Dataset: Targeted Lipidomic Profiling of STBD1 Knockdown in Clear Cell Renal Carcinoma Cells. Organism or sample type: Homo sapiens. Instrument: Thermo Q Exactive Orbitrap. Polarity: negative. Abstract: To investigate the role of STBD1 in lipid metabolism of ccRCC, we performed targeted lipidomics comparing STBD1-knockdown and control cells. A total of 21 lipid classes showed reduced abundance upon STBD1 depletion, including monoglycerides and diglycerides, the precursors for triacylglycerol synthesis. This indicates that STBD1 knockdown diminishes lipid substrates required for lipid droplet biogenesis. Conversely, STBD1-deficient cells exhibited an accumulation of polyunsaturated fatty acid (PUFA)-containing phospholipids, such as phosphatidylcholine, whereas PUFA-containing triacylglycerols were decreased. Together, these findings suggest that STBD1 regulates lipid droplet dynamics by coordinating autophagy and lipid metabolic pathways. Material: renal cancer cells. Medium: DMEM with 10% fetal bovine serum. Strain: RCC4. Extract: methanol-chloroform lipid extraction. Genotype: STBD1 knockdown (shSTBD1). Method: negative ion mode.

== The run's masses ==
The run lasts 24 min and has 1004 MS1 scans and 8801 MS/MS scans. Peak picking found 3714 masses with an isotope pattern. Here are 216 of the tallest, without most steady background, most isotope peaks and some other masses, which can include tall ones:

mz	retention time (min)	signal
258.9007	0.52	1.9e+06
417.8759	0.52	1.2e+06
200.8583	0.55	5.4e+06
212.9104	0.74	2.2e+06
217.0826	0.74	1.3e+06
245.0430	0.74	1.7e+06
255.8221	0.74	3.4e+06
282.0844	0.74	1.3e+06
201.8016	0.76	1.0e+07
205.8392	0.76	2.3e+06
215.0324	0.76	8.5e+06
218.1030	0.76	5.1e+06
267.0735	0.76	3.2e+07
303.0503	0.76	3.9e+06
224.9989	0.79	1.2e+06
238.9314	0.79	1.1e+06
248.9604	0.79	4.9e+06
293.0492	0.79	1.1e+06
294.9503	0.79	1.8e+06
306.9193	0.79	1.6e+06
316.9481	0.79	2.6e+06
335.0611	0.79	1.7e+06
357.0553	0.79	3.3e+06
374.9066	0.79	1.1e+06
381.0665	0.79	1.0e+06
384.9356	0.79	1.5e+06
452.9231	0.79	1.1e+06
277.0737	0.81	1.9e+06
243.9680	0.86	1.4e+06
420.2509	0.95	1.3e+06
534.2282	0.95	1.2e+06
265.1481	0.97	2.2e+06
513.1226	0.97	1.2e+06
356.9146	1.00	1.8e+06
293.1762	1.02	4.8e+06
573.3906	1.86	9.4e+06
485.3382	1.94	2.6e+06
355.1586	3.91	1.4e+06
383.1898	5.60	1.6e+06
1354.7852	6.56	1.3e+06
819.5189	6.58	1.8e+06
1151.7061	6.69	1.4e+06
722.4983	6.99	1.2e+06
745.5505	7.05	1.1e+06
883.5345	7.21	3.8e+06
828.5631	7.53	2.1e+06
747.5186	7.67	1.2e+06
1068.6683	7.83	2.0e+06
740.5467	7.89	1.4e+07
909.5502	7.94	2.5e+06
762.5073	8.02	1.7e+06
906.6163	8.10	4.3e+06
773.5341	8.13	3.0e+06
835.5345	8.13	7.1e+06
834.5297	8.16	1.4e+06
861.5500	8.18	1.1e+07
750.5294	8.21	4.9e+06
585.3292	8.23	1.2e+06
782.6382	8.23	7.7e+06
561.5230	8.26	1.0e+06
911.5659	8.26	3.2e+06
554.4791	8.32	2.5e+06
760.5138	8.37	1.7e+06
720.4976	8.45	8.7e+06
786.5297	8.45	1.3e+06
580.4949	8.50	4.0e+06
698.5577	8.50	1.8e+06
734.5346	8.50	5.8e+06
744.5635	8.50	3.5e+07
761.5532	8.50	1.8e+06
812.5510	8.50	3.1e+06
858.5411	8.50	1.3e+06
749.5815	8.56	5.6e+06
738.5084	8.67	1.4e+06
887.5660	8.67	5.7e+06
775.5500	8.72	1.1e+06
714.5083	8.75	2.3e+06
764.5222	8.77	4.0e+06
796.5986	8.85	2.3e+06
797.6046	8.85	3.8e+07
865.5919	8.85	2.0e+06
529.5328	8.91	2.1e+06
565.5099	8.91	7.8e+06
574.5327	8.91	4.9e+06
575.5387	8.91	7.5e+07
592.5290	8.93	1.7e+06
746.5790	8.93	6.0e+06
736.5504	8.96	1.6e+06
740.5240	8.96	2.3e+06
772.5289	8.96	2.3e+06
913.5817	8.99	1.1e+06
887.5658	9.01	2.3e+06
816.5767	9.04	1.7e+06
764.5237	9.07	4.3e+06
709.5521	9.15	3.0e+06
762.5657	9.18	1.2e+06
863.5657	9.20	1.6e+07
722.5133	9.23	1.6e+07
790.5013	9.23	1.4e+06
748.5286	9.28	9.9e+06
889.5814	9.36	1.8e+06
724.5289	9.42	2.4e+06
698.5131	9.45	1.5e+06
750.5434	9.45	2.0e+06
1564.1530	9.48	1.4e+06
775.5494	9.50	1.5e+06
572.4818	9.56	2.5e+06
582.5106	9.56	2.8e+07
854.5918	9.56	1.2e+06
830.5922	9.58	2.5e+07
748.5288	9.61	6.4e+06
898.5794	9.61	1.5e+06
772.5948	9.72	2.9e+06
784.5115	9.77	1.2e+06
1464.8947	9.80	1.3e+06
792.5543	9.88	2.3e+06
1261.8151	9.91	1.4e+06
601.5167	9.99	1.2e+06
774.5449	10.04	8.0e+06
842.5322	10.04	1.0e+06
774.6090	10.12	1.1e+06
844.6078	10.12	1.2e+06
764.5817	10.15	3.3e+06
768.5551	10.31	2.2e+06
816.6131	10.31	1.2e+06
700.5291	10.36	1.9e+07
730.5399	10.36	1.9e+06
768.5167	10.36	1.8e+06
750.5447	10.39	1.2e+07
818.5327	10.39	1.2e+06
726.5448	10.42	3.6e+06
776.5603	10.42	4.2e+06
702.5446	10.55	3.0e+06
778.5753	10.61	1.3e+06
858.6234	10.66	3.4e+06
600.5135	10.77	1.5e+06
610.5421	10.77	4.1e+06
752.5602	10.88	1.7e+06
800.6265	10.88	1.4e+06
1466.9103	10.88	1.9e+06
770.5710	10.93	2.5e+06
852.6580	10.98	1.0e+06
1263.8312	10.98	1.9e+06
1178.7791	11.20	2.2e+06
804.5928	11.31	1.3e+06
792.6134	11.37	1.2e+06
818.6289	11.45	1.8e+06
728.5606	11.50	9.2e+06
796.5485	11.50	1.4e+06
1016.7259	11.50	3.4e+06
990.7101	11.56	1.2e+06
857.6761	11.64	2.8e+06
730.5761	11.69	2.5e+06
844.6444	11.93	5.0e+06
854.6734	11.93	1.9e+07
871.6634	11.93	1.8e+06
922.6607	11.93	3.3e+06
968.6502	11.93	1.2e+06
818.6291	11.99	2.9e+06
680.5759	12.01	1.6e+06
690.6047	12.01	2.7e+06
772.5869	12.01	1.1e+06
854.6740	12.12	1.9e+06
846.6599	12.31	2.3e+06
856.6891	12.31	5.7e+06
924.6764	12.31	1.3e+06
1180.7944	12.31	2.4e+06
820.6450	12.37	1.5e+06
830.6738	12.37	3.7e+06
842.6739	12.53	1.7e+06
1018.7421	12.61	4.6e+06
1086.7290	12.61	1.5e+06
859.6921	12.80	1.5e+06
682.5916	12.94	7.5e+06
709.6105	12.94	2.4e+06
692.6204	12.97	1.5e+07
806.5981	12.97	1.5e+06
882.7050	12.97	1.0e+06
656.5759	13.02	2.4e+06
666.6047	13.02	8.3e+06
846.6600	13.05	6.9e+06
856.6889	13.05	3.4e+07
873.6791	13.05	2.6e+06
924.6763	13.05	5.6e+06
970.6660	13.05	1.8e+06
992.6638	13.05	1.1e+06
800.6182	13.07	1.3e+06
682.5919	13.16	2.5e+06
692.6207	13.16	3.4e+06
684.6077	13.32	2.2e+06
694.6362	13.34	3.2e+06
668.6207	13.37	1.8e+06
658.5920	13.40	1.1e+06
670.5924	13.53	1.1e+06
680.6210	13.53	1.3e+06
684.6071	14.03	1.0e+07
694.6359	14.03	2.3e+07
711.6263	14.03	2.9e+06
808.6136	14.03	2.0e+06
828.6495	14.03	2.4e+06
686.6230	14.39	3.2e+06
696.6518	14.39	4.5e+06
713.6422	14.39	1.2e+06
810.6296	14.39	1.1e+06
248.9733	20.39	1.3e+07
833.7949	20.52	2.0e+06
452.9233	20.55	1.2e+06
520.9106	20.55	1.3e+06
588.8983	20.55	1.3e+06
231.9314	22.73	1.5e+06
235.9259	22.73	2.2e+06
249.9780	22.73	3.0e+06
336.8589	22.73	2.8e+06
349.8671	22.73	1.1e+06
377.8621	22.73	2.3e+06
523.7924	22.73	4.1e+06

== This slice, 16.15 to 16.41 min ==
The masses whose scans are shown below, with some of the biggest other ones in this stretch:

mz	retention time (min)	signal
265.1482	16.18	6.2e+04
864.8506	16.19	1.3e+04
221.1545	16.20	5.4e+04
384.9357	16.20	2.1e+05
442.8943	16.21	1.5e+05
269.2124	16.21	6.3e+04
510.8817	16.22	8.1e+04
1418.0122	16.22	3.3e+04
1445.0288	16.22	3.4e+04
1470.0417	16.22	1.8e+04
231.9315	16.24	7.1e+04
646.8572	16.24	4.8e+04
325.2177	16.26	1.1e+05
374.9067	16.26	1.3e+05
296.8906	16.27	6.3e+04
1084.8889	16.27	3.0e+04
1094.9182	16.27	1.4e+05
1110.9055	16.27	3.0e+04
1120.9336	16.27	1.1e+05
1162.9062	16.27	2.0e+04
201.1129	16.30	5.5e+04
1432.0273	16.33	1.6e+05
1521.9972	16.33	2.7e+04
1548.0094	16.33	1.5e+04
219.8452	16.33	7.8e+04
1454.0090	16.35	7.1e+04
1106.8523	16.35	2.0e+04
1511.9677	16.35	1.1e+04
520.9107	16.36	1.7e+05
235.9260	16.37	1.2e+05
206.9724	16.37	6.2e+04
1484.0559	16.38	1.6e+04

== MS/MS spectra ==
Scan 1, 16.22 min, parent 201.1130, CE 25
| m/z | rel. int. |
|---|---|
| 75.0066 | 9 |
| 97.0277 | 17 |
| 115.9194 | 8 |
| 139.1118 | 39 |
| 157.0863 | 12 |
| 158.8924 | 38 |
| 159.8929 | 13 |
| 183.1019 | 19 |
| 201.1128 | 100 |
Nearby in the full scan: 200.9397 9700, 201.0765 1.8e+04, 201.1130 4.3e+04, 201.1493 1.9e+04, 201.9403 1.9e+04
Ion formula probably C10H17O4-. A better scan would help confirm this. The spectrum may be mixed.

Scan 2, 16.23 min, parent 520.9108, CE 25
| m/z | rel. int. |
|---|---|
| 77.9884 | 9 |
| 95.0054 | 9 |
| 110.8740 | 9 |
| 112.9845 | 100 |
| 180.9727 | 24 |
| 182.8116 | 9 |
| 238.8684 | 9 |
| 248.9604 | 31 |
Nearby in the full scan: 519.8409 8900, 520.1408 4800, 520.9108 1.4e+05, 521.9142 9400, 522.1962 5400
Reads as inorganic or metal-containing ion.

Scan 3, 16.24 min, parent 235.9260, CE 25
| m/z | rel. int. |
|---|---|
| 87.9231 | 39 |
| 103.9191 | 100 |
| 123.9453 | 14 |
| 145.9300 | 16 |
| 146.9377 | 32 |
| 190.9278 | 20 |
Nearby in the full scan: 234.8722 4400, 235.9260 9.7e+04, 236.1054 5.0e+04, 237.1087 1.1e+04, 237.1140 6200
Reads as inorganic or metal-containing ion.

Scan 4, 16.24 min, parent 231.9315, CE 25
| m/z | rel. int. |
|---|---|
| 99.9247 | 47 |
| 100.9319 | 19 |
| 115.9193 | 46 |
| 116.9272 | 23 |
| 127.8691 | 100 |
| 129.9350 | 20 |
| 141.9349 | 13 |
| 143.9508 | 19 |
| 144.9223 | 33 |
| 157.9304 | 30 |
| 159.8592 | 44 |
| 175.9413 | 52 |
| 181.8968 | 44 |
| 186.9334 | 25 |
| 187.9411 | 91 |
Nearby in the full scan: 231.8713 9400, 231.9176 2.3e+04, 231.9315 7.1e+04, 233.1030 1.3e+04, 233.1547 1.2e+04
Reads as inorganic or metal-containing ion.

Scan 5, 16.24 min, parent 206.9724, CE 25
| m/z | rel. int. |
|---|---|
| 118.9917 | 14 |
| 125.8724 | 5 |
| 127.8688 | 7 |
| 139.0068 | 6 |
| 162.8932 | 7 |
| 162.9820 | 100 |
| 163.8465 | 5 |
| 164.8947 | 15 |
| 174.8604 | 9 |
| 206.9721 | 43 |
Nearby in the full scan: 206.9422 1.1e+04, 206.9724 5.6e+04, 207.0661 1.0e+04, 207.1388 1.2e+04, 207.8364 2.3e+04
Reads as inorganic or metal-containing ion.

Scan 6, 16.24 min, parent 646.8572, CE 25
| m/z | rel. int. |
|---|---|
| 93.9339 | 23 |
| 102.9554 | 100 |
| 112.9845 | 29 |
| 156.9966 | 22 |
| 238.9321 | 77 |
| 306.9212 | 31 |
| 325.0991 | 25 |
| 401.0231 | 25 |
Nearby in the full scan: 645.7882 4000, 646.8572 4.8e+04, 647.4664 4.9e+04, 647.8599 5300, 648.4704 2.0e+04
Reads as inorganic or metal-containing ion.

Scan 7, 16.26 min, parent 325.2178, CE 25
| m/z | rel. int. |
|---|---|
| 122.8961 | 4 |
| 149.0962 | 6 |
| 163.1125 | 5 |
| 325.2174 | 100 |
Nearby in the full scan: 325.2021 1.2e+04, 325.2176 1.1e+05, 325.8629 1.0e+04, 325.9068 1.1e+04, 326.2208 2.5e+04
Composition C22H29O2-; not identified further. A better scan would help confirm this.

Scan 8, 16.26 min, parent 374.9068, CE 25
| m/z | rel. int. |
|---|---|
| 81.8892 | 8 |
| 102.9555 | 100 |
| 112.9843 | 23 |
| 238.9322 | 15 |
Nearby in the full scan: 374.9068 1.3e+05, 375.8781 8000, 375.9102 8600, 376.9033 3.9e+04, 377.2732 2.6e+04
Probably not a sample metabolite as such: salt cluster ion, C5H5O10ClNa5-. A better scan would help confirm this.

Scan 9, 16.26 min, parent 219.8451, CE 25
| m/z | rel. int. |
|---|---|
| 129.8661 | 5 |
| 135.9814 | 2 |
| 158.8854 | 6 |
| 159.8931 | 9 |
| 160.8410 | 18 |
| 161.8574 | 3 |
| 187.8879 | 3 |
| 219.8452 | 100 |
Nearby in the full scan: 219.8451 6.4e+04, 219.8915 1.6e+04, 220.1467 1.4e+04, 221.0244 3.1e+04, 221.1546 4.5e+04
Reads as inorganic or metal-containing ion.

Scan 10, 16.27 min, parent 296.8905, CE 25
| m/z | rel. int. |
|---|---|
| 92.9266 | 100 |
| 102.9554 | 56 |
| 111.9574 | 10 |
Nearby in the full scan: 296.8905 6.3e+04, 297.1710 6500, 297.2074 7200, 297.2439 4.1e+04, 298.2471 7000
Probably not a sample metabolite as such: salt cluster ion, C3H3O6Cl2Na4-. A better scan would help confirm this.

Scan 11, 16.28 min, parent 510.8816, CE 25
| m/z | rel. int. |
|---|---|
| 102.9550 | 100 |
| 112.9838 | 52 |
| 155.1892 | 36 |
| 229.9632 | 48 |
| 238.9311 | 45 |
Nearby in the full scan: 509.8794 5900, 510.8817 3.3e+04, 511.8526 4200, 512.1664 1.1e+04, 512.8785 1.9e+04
Reads as inorganic or metal-containing ion.

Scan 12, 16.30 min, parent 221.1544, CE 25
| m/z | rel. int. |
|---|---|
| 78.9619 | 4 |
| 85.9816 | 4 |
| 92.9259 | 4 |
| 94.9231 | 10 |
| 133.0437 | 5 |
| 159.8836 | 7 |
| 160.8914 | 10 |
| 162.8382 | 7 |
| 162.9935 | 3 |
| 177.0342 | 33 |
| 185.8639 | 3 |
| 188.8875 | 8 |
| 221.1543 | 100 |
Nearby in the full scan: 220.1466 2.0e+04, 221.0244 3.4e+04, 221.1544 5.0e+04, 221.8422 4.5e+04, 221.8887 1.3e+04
Reads as inorganic or metal-containing ion. A better scan would help confirm this. The spectrum may be mixed.

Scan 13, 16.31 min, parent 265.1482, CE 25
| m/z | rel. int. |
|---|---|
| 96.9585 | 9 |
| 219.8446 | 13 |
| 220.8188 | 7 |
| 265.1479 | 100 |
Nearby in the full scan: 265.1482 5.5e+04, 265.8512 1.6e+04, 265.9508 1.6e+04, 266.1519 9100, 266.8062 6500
Reads as inorganic or metal-containing ion.

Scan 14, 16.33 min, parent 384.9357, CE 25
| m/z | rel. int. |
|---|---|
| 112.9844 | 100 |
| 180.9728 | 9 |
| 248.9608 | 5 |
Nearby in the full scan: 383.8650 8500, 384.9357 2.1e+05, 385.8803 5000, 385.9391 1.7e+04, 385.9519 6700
Probably not a sample metabolite as such: salt cluster ion, C6O6F9Na2-.

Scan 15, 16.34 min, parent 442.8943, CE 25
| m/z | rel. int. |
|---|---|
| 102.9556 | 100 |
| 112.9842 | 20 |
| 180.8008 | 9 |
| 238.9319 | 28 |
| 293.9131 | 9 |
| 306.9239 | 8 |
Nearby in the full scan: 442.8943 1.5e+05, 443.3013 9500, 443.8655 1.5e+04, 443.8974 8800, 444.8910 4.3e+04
Reads as inorganic or metal-containing ion.

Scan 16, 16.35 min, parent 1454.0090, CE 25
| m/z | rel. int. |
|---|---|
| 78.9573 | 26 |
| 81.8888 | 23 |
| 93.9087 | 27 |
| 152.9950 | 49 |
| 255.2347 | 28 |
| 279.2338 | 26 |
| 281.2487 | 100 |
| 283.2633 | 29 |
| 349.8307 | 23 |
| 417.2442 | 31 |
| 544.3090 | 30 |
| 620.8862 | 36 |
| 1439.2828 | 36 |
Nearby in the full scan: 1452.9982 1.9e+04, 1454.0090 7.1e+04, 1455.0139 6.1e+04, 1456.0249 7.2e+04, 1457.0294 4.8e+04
Tentatively the lipid CL 70:2 (C79H150O17P2, [M+Na-2H]-). Another ion of the same compound would help confirm this.
Peak formulas, by exact mass: m/z 279.2338 C18H31O2- | m/z 281.2487 C18H33O2- | m/z 283.2633 C18H35O2- | m/z 417.2442 C28H33O3-

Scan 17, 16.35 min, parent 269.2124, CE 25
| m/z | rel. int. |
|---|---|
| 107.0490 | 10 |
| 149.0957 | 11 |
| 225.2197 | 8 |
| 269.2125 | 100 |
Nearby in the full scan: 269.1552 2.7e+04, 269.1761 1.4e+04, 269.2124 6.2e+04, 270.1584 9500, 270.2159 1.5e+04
Ion formula probably C16H29O3-. A better scan would help confirm this.

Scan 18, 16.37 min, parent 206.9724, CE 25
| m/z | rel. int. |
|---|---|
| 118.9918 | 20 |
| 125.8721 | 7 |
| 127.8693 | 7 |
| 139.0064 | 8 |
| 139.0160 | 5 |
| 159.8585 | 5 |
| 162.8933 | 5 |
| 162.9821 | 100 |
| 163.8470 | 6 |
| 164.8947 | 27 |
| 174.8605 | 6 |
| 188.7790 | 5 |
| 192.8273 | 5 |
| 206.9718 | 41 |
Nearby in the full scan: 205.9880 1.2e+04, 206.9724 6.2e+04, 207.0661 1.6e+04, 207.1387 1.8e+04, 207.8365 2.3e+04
Reads as inorganic or metal-containing ion.

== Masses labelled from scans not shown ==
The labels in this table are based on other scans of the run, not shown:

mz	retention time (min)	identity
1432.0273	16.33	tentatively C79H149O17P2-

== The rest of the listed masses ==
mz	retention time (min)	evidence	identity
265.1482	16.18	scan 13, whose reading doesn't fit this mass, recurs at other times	unknown (perhaps background, or a peak's tail)
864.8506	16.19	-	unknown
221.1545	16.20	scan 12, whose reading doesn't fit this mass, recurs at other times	unknown (perhaps background, or a peak's tail)
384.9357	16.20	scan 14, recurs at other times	probably a salt cluster ion (perhaps background, or a peak's tail)
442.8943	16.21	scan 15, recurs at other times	probably an inorganic or metal-containing ion (perhaps background, or a peak's tail)
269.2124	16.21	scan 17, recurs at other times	tentatively C16H29O3- (perhaps background, or a peak's tail)
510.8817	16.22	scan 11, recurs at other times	probably an inorganic or metal-containing ion (perhaps background, or a peak's tail)
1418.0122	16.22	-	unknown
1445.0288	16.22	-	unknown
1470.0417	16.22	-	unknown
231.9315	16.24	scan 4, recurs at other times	probably an inorganic or metal-containing ion (perhaps background, or a peak's tail)
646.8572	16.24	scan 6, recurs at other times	probably an inorganic or metal-containing ion (perhaps background, or a peak's tail)
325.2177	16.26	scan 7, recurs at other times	probably C22H29O2- (perhaps background, or a peak's tail)
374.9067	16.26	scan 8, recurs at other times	probably a salt cluster ion (perhaps background, or a peak's tail)
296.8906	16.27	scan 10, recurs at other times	probably a salt cluster ion (perhaps background, or a peak's tail)
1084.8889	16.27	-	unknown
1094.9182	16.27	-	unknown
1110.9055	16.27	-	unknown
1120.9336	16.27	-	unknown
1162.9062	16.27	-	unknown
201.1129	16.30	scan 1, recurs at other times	tentatively C10H17O4- (the spectrum may be mixed) (perhaps background, or a peak's tail)
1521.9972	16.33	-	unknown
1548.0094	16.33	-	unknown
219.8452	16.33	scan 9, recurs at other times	probably an inorganic or metal-containing ion (perhaps background, or a peak's tail)
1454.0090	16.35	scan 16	tentatively CL 70:2, C79H150O17P2 [M+Na-2H]-
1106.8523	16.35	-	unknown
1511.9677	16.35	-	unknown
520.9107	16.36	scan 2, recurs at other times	probably an inorganic or metal-containing ion (perhaps background, or a peak's tail)
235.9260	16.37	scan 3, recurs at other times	probably an inorganic or metal-containing ion (perhaps background, or a peak's tail)
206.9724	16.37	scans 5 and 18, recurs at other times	probably an inorganic or metal-containing ion (perhaps background, or a peak's tail)
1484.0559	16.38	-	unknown